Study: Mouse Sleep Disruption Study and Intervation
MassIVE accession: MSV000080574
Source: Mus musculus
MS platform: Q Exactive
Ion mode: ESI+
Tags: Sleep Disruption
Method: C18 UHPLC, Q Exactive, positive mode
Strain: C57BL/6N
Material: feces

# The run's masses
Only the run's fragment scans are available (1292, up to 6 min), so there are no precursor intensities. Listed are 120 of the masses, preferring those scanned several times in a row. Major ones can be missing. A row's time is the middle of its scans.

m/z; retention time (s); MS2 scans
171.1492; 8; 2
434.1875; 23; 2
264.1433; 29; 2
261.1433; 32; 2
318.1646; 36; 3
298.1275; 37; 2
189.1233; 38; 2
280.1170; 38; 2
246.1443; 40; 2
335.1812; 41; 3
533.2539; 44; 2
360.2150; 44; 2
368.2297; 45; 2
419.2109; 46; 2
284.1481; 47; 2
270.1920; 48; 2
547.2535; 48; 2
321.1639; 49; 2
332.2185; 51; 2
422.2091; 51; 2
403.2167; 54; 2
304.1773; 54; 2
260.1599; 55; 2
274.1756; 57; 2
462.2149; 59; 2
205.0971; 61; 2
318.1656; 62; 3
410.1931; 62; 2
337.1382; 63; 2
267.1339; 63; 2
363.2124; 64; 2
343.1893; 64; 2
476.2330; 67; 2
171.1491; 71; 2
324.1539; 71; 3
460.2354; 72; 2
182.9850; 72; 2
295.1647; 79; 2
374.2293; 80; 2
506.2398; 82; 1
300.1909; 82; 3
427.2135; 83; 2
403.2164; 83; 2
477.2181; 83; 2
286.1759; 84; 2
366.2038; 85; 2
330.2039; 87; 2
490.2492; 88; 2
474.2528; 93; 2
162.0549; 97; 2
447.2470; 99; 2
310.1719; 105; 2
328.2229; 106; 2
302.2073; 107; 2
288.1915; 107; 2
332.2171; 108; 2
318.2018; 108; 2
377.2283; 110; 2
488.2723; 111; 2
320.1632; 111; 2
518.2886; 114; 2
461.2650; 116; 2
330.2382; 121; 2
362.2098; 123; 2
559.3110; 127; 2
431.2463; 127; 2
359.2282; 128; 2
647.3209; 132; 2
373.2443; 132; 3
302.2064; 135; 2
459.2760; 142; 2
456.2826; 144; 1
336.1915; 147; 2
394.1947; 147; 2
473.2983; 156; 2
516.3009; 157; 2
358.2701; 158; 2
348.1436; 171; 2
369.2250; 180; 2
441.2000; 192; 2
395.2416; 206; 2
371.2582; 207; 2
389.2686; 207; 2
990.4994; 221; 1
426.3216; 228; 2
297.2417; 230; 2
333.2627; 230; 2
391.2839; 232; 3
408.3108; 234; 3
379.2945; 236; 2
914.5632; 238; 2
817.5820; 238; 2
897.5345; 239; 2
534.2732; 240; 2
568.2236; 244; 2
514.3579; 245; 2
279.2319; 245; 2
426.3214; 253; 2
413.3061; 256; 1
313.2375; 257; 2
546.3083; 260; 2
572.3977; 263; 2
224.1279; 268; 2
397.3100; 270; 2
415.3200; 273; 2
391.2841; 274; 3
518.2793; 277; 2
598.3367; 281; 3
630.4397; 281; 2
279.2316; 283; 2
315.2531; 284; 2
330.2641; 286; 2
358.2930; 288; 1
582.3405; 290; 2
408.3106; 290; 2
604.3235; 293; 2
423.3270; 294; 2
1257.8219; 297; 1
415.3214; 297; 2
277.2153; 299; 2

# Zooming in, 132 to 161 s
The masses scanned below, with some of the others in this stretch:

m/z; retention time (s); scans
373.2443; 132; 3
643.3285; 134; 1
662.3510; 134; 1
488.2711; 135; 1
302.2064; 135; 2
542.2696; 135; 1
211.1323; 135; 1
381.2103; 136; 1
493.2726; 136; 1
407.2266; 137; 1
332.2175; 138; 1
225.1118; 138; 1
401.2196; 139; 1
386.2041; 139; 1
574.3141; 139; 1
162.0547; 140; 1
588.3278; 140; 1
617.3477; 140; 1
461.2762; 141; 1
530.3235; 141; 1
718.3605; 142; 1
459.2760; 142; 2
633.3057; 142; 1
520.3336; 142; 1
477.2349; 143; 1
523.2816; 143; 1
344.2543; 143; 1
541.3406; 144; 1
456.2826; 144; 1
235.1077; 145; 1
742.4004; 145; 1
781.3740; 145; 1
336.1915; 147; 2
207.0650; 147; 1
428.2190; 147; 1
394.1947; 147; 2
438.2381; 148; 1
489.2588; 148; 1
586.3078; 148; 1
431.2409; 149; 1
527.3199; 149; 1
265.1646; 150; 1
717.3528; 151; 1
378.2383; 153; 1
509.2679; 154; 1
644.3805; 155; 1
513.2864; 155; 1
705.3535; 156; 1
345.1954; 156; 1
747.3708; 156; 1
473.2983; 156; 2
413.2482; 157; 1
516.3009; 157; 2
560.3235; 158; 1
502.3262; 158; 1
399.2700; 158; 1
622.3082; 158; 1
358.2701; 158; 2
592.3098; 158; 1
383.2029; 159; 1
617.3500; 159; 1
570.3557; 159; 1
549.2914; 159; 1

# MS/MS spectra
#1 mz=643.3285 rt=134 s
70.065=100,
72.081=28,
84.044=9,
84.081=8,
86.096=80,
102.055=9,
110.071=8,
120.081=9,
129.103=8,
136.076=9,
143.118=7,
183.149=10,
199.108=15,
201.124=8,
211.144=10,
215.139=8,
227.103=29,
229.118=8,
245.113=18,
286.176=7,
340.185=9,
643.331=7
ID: Low-mass fragments fit 110.071 C5H8N3+, 102.055 C4H8NO2+, 86.096 C5H12N+, 84.081 C5H10N+, 84.044 C4H6NO+, 72.081 C4H10N+, 70.065 C4H8N+. Often a marker: 86.096 (leucine or isoleucine immonium), 70.065 (proline immonium); isomers are possible. No formula scored well. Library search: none.

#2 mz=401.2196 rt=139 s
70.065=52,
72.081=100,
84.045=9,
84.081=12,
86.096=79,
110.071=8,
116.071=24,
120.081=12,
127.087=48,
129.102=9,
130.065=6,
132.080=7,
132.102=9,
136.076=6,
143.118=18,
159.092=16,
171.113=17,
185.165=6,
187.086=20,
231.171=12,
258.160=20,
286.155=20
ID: [M+H]+ of C21H28N4O4; a weak lead is CC(C)C(N)C(=O)NC(Cc1c[nH]c2ccccc12)C(=O)N1CCCC1C(=O)O or something close to it. Likely class: Carboxylic acids and derivatives.
Peak assignments: 70.065 = C4H8N+; 72.081 = C4H10N+; 84.045 = C4H6NO+; 84.081 = C5H10N+; 86.096 = C5H12N+; 110.071 = C5H8N3+; 116.071 = C5H10NO2+; 127.087 = C6H11N2O+; 130.065 = C9H8N+; 132.080 = C9H10N+; 132.102 = C6H14NO2+; 136.076 = C8H10NO+; 143.118 = C7H15N2O+; 159.092 = C10H11N2+; 171.113 = C8H15N2O2+; 185.165 = C10H21N2O+; 187.086 = C11H11N2O+; 231.171 = C11H23N2O3+; 258.160 = C15H20N3O+; 286.155 = C16H20N3O2+
Candidates for C21H28N4O4 [M+H]+, with the chance of each: CC(C)C(N)C(=O)NC(Cc1c[nH]c2ccccc12)C(=O)N1CCCC1C(=O)O 14%; not listed 86%

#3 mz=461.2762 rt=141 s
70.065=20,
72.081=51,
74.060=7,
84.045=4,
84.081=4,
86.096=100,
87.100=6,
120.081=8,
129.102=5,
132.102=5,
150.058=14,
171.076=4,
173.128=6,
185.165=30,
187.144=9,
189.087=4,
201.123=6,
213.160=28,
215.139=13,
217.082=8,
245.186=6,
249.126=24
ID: Ion C21H41N4O5S+, likely [M+H]+ of C21H40N4O5S; structure open. This scan alone may not settle the call.
Peak assignments: 70.065 = C4H8N+; 72.081 = C4H10N+; 74.060 = C3H8NO+; 84.045 = C4H6NO+; 84.081 = C5H10N+; 86.096 = C5H12N+; 132.102 = C6H14NO2+; 150.058 = C5H12NO2S+; 171.076 = C7H11N2O3+; 173.128 = C8H17N2O2+; 185.165 = C10H21N2O+; 187.144 = C9H19N2O2+; 201.123 = C9H17N2O3+; 213.160 = C11H21N2O2+; 215.139 = C10H19N2O3+; 217.082 = C8H13N2O5+; 245.186 = C12H25N2O3+

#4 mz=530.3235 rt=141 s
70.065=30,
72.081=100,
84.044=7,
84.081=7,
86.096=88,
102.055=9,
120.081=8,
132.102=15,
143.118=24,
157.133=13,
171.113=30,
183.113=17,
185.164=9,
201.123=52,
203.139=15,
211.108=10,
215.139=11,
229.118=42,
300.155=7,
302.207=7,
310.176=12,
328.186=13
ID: Low-mass fragments fit 102.055 C4H8NO2+, 86.096 C5H12N+, 84.081 C5H10N+, 84.044 C4H6NO+, 72.081 C4H10N+, 70.065 C4H8N+. Often a marker: 86.096 (leucine or isoleucine immonium), 70.065 (proline immonium); isomers are possible. No formula scored well. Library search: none.

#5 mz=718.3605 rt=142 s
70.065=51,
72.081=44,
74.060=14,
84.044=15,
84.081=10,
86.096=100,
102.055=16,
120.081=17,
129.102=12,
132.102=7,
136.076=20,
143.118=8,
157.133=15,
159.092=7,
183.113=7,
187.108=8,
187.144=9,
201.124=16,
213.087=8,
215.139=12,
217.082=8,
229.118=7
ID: Low-mass fragments fit 136.076 C8H10NO+, 102.055 C4H8NO2+, 86.096 C5H12N+, 84.081 C5H10N+, 84.044 C4H6NO+, 74.060 C3H8NO+, 72.081 C4H10N+, 70.065 C4H8N+. Often a marker: 136.076 (tyrosine immonium), 86.096 (leucine or isoleucine immonium), 70.065 (proline immonium); isomers are possible. No formula scored well. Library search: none.

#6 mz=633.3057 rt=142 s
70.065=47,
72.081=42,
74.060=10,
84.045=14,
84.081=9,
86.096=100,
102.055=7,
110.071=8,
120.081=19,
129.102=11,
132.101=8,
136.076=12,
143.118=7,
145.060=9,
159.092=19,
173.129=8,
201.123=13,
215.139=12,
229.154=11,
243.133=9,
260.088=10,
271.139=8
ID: Low-mass fragments fit 159.092 C10H11N2+, 145.060 C5H9N2O3+, 102.055 C4H8NO2+, 86.096 C5H12N+, 84.081 C5H10N+, 84.045 C4H6NO+, 74.060 C3H8NO+, 72.081 C4H10N+, 70.065 C4H8N+. Often a marker: 159.092 (tryptophan immonium), 86.096 (leucine or isoleucine immonium), 70.065 (proline immonium); isomers are possible. No formula scored well. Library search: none.

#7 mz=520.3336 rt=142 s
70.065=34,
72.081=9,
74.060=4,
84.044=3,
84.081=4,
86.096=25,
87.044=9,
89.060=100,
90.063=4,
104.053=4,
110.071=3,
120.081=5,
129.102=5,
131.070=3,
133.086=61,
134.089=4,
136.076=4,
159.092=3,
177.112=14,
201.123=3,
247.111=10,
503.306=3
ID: Ion formula probably C22H50NO12+. Likely class: Organooxygen compounds.
Peak assignments: 87.044 = C4H7O2+; 89.060 = C4H9O2+; 133.086 = C6H13O3+; 177.112 = C8H17O4+; 247.111 = C18H15O+

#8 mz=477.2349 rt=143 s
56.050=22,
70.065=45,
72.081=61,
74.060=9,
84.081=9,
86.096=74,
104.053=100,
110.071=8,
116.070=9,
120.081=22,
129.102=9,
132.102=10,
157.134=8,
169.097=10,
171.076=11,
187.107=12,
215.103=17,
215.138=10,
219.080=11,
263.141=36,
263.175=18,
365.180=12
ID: Ion formula probably C26H34N2NaO5+. This ion alone may not settle the call.
Peak assignments: 56.050 = C3H6N+; 70.065 = C4H8N+; 72.081 = C4H10N+; 74.060 = C3H8NO+; 84.081 = C5H10N+; 86.096 = C5H12N+; 116.070 = C5H10NO2+; 132.102 = C6H14NO2+; 157.134 = C8H17N2O+; 169.097 = C8H13N2O2+; 171.076 = C7H11N2O3+; 187.107 = C8H15N2O3+; 215.103 = C9H15N2O4+; 215.138 = C10H19N2O3+; 219.080 = C16H11O+; 263.141 = C17H20NaO+; 263.175 = C15H23N2O2+

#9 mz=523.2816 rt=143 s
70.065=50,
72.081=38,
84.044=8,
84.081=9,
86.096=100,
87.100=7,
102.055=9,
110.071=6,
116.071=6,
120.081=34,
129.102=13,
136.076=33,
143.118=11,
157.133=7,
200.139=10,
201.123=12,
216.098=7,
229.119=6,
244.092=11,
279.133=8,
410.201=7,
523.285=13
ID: Low-mass fragments fit 116.071 C5H10NO2+, 102.055 C4H8NO2+, 86.096 C5H12N+, 84.081 C5H10N+, 84.044 C4H6NO+, 72.081 C4H10N+, 70.065 C4H8N+. Often a marker: 86.096 (leucine or isoleucine immonium), 70.065 (proline immonium); isomers are possible. Ranked ion formulas (unconfirmed): C27H43N2O6S+ 0.08. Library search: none.

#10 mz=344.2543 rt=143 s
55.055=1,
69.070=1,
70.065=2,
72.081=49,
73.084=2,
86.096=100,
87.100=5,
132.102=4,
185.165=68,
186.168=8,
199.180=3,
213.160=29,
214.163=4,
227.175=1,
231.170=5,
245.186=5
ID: Ion C17H34N3O4+, likely [M+H]+ of C17H33N3O4; structure open. Likely class: Polypeptides.
Peak assignments: 72.081 = C4H10N+; 86.096 = C5H12N+; 185.165 = C10H21N2O+; 213.160 = C11H21N2O2+; 231.170 = C11H23N2O3+; 245.186 = C12H25N2O3+ (loss of C5H9NO)
Candidates for C17H33N3O4 [M+H]+, with the chance of each: Val-Ile-Ile, CCC(C)C(NC(=O)C(NC(=O)C(N)C(C)C)C(C)CC)C(=O)O 6%; Val-Ile-Leu, CCC(C)C(NC(=O)C(N)C(C)C)C(=O)NC(CC(C)C)C(=O)O 4%; Val-Leu-Ile, CCC(C)C(NC(=O)C(CC(C)C)NC(=O)C(N)C(C)C)C(=O)O 3%; not listed 87%

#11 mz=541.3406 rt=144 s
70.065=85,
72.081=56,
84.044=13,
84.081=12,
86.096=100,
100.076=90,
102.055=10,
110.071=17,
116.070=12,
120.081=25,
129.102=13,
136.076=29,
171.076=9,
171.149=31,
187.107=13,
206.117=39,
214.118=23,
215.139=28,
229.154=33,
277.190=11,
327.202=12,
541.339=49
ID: Ion C30H45N4O5+, likely [M+H]+ of C30H44N4O5; structure open. This scan alone may not settle the call.
Peak assignments: 70.065 = C4H8N+; 72.081 = C4H10N+; 84.044 = C4H6NO+; 84.081 = C5H10N+; 86.096 = C5H12N+; 100.076 = C5H10NO+; 102.055 = C4H8NO2+; 110.071 = C5H8N3+; 116.070 = C5H10NO2+; 136.076 = C8H10NO+; 171.076 = C7H11N2O3+; 171.149 = C9H19N2O+; 187.107 = C8H15N2O3+; 206.117 = C12H16NO2+; 214.118 = C9H16N3O3+; 215.139 = C10H19N2O3+; 229.154 = C11H21N2O3+; 277.190 = C16H25N2O2+; 327.202 = C15H27N4O4+; 541.339 = C30H45N4O5+ (precursor)

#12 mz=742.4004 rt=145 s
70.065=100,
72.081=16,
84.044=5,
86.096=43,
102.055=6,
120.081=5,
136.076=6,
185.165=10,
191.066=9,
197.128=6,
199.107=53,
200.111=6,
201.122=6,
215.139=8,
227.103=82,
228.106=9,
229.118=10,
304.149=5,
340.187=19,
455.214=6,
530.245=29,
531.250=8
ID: Low-mass fragments fit 102.055 C4H8NO2+, 86.096 C5H12N+, 84.044 C4H6NO+, 72.081 C4H10N+, 70.065 C4H8N+. Often a marker: 86.096 (leucine or isoleucine immonium), 70.065 (proline immonium); isomers are possible. No formula scored well. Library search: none.

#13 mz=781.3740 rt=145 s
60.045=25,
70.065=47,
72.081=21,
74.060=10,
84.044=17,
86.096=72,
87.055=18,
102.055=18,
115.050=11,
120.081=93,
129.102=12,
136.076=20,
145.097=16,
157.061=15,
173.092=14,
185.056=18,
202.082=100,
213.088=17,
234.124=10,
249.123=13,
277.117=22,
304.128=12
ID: Low-mass fragments fit 173.092 C7H13N2O3+, 145.097 C6H13N2O2+, 136.076 C8H10NO+, 115.050 C4H7N2O2+, 102.055 C4H8NO2+, 87.055 C3H7N2O+, 86.096 C5H12N+, 84.044 C4H6NO+, 74.060 C3H8NO+, 72.081 C4H10N+, 70.065 C4H8N+, 60.045 C2H6NO+. Often a marker: 136.076 (tyrosine immonium), 86.096 (leucine or isoleucine immonium), 84.044 (glutamate or glutamine fragment); isomers are possible. No formula scored well. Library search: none.

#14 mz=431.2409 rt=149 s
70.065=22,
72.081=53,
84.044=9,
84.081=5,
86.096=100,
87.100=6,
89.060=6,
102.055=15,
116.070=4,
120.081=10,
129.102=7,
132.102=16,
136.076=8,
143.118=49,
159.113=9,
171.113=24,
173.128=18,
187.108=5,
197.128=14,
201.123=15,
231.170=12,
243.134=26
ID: Low-mass fragments fit 102.055 C4H8NO2+, 89.060 C4H9O2+, 86.096 C5H12N+, 84.081 C5H10N+, 84.044 C4H6NO+, 72.081 C4H10N+, 70.065 C4H8N+. Often a marker: 86.096 (leucine or isoleucine immonium), 70.065 (proline immonium); isomers are possible. No formula scored well. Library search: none.

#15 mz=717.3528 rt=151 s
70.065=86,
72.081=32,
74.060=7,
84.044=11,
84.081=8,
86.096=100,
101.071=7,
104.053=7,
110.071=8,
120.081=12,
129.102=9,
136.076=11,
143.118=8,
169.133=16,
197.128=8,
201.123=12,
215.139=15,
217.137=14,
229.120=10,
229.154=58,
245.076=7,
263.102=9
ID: Low-mass fragments fit 101.071 C4H9N2O+, 86.096 C5H12N+, 84.081 C5H10N+, 84.044 C4H6NO+, 74.060 C3H8NO+, 72.081 C4H10N+, 70.065 C4H8N+. Often a marker: 86.096 (leucine or isoleucine immonium), 70.065 (proline immonium); isomers are possible. No formula scored well. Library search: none.

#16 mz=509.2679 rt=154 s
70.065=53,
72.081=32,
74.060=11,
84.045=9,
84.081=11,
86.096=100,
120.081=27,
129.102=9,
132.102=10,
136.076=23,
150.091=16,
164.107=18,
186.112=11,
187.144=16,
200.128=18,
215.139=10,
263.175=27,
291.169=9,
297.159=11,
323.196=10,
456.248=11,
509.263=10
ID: Low-mass fragments fit 86.096 C5H12N+, 84.081 C5H10N+, 84.045 C4H6NO+, 74.060 C3H8NO+, 72.081 C4H10N+, 70.065 C4H8N+. Often a marker: 86.096 (leucine or isoleucine immonium), 70.065 (proline immonium); isomers are possible. Ranked ion formulas (unconfirmed): C26H41N2O6S+ 0.30. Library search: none.

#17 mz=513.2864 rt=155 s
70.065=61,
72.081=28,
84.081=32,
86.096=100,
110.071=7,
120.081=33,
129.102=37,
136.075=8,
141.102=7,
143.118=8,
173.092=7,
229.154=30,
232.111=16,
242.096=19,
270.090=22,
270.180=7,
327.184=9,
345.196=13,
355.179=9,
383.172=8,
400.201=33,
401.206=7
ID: Low-mass fragments fit 86.096 C5H12N+, 84.081 C5H10N+, 72.081 C4H10N+, 70.065 C4H8N+. Often a marker: 86.096 (leucine or isoleucine immonium), 84.081 (lysine or pipecolate immonium), 70.065 (proline immonium); isomers are possible. No formula scored well. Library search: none.

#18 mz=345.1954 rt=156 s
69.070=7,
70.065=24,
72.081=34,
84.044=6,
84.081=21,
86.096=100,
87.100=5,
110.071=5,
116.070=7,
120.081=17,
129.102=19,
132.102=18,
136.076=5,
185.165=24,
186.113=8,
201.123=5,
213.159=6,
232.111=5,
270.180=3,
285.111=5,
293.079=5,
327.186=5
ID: Ranked ion formulas (unconfirmed): C15H29N4O3S+ 0.69. Top candidate: [M+H]+ of C15H28N4O3S. If C15H29N4O3S+: assigned product ions: 327.186 C15H27N4O2S+, 232.111 C9H18N3O2S+, 213.159 C11H21N2O2+, 201.123 C9H17N2O3+, 186.113 C9H16NO3+, 185.165 C10H21N2O+, 136.076 C8H10NO+, 132.102 C6H14NO2+, 116.070 C5H10NO2+, 110.071 C5H8N3+, 86.096 C5H12N+, 84.081 C5H10N+, 84.044 C4H6NO+, 72.081 C4H10N+, 70.065 C4H8N+, 69.070 C5H9+. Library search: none.

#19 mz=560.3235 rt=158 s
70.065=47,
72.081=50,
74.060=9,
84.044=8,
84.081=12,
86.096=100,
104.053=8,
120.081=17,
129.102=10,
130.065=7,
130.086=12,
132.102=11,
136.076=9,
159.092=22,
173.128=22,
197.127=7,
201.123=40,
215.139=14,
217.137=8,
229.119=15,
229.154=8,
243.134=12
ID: Low-mass fragments fit 159.092 C10H11N2+, 130.065 C9H8N+, 86.096 C5H12N+, 84.081 C5H10N+, 84.044 C4H6NO+, 74.060 C3H8NO+, 72.081 C4H10N+, 70.065 C4H8N+. Often a marker: 159.092 (tryptophan immonium), 86.096 (leucine or isoleucine immonium), 70.065 (proline immonium); isomers are possible. No formula scored well. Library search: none.

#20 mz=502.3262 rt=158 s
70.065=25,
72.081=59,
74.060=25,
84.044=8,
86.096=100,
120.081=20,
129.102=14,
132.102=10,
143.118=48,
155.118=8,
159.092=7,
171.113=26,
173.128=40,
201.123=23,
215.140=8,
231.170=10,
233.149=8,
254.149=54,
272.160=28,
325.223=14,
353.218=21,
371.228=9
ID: Ion C23H44N5O7+, likely [M+H]+ of C23H43N5O7; structure open. This scan alone may not settle the call.
Peak assignments: 70.065 = C4H8N+; 72.081 = C4H10N+; 74.060 = C3H8NO+; 84.044 = C4H6NO+; 86.096 = C5H12N+; 132.102 = C6H14NO2+; 143.118 = C7H15N2O+; 155.118 = C8H15N2O+; 159.092 = C10H11N2+; 171.113 = C8H15N2O2+; 173.128 = C8H17N2O2+; 201.123 = C9H17N2O3+; 215.140 = C10H19N2O3+; 231.170 = C11H23N2O3+; 233.149 = C10H21N2O4+; 254.149 = C12H20N3O3+; 272.160 = C12H22N3O4+; 353.218 = C17H29N4O4+; 371.228 = C17H31N4O5+

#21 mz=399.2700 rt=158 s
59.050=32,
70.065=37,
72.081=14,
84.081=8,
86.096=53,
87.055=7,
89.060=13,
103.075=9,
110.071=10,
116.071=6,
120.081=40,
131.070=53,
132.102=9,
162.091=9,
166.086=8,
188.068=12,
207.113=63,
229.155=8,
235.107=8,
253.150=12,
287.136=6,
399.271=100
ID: Low-mass fragments fit 116.071 C5H10NO2+, 89.060 C4H9O2+, 87.055 C3H7N2O+, 86.096 C5H12N+, 84.081 C5H10N+, 72.081 C4H10N+, 70.065 C4H8N+, 59.050 C3H7O+. Often a marker: 89.060 (polyethylene glycol unit), 86.096 (leucine or isoleucine immonium), 70.065 (proline immonium); isomers are possible. No formula scored well. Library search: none.

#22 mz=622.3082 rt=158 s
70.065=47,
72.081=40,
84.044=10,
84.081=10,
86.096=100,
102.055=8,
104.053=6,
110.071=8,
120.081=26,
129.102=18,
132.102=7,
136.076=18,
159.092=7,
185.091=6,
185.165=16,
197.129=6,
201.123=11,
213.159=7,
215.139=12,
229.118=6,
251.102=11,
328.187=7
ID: Low-mass fragments fit 159.092 C10H11N2+, 110.071 C5H8N3+, 102.055 C4H8NO2+, 86.096 C5H12N+, 84.081 C5H10N+, 84.044 C4H6NO+, 72.081 C4H10N+, 70.065 C4H8N+. Often a marker: 86.096 (leucine or isoleucine immonium), 70.065 (proline immonium); isomers are possible. No formula scored well. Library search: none.

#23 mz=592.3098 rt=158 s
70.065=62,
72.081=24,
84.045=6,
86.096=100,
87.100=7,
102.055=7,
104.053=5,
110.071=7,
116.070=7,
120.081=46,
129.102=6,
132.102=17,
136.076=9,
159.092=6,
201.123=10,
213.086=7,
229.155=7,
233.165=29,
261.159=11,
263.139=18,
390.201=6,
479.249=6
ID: Low-mass fragments fit 159.092 C10H11N2+, 136.076 C8H10NO+, 116.070 C5H10NO2+, 110.071 C5H8N3+, 102.055 C4H8NO2+, 86.096 C5H12N+, 84.045 C4H6NO+, 72.081 C4H10N+, 70.065 C4H8N+. Often a marker: 86.096 (leucine or isoleucine immonium), 70.065 (proline immonium); isomers are possible. No formula scored well. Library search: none.

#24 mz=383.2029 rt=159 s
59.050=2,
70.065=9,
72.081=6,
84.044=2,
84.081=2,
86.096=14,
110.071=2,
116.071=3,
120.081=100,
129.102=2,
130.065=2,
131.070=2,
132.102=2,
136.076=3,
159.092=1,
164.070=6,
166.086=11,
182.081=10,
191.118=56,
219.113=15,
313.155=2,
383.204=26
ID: Low-mass fragments fit 86.096 C5H12N+, 72.081 C4H10N+, 70.065 C4H8N+. Ranked ion formulas (unconfirmed): C15H31N2O9+ 0.12. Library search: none.

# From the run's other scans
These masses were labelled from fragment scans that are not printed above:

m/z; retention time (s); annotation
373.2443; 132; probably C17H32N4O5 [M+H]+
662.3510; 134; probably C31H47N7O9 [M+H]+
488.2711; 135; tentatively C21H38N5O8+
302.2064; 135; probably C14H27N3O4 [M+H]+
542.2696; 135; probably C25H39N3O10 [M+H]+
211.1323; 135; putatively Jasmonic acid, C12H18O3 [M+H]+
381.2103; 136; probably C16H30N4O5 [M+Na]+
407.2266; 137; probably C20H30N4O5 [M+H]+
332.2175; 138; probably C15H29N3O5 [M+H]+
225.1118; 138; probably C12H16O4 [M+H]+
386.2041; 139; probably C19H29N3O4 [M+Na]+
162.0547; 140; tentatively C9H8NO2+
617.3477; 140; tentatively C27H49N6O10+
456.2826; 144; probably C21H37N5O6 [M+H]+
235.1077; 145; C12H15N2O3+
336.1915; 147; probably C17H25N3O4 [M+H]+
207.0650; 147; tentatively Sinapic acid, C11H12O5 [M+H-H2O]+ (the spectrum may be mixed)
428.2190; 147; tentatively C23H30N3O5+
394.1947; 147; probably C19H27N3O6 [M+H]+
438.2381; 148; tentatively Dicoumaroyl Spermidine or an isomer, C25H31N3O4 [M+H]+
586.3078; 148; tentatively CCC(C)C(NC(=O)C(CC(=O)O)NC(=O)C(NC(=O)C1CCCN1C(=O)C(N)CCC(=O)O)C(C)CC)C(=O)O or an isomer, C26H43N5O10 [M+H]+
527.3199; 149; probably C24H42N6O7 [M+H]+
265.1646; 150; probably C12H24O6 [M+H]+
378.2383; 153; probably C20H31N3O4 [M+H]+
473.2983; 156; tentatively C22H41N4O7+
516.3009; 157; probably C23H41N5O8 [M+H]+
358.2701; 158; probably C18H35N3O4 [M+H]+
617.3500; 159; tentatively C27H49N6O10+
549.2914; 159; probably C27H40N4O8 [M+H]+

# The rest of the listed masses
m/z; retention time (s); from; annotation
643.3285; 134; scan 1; unassigned
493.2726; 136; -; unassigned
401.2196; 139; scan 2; tentatively CC(C)C(N)C(=O)NC(Cc1c[nH]c2ccccc12)C(=O)N1CCCC1C(=O)O or an isomer, C21H28N4O4 [M+H]+
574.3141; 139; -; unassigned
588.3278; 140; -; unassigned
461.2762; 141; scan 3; probably C21H40N4O5S [M+H]+
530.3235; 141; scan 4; unassigned
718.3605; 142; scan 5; unassigned
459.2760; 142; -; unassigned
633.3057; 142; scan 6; unassigned
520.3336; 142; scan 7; tentatively C22H50NO12+
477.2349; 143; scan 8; tentatively C26H34N2NaO5+
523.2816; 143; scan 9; unassigned
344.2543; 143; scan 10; probably C17H33N3O4 [M+H]+
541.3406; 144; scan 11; probably C30H44N4O5 [M+H]+
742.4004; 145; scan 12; unassigned
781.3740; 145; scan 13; unassigned
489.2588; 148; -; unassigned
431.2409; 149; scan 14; unassigned
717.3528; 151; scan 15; unassigned
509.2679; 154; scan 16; unassigned
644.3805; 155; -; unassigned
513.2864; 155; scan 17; unassigned
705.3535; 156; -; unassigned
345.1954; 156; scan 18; unassigned
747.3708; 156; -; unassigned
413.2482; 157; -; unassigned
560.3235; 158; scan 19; unassigned
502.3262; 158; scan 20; probably C23H43N5O7 [M+H]+
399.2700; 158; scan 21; unassigned
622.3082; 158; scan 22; unassigned
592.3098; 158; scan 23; unassigned
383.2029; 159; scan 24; unassigned
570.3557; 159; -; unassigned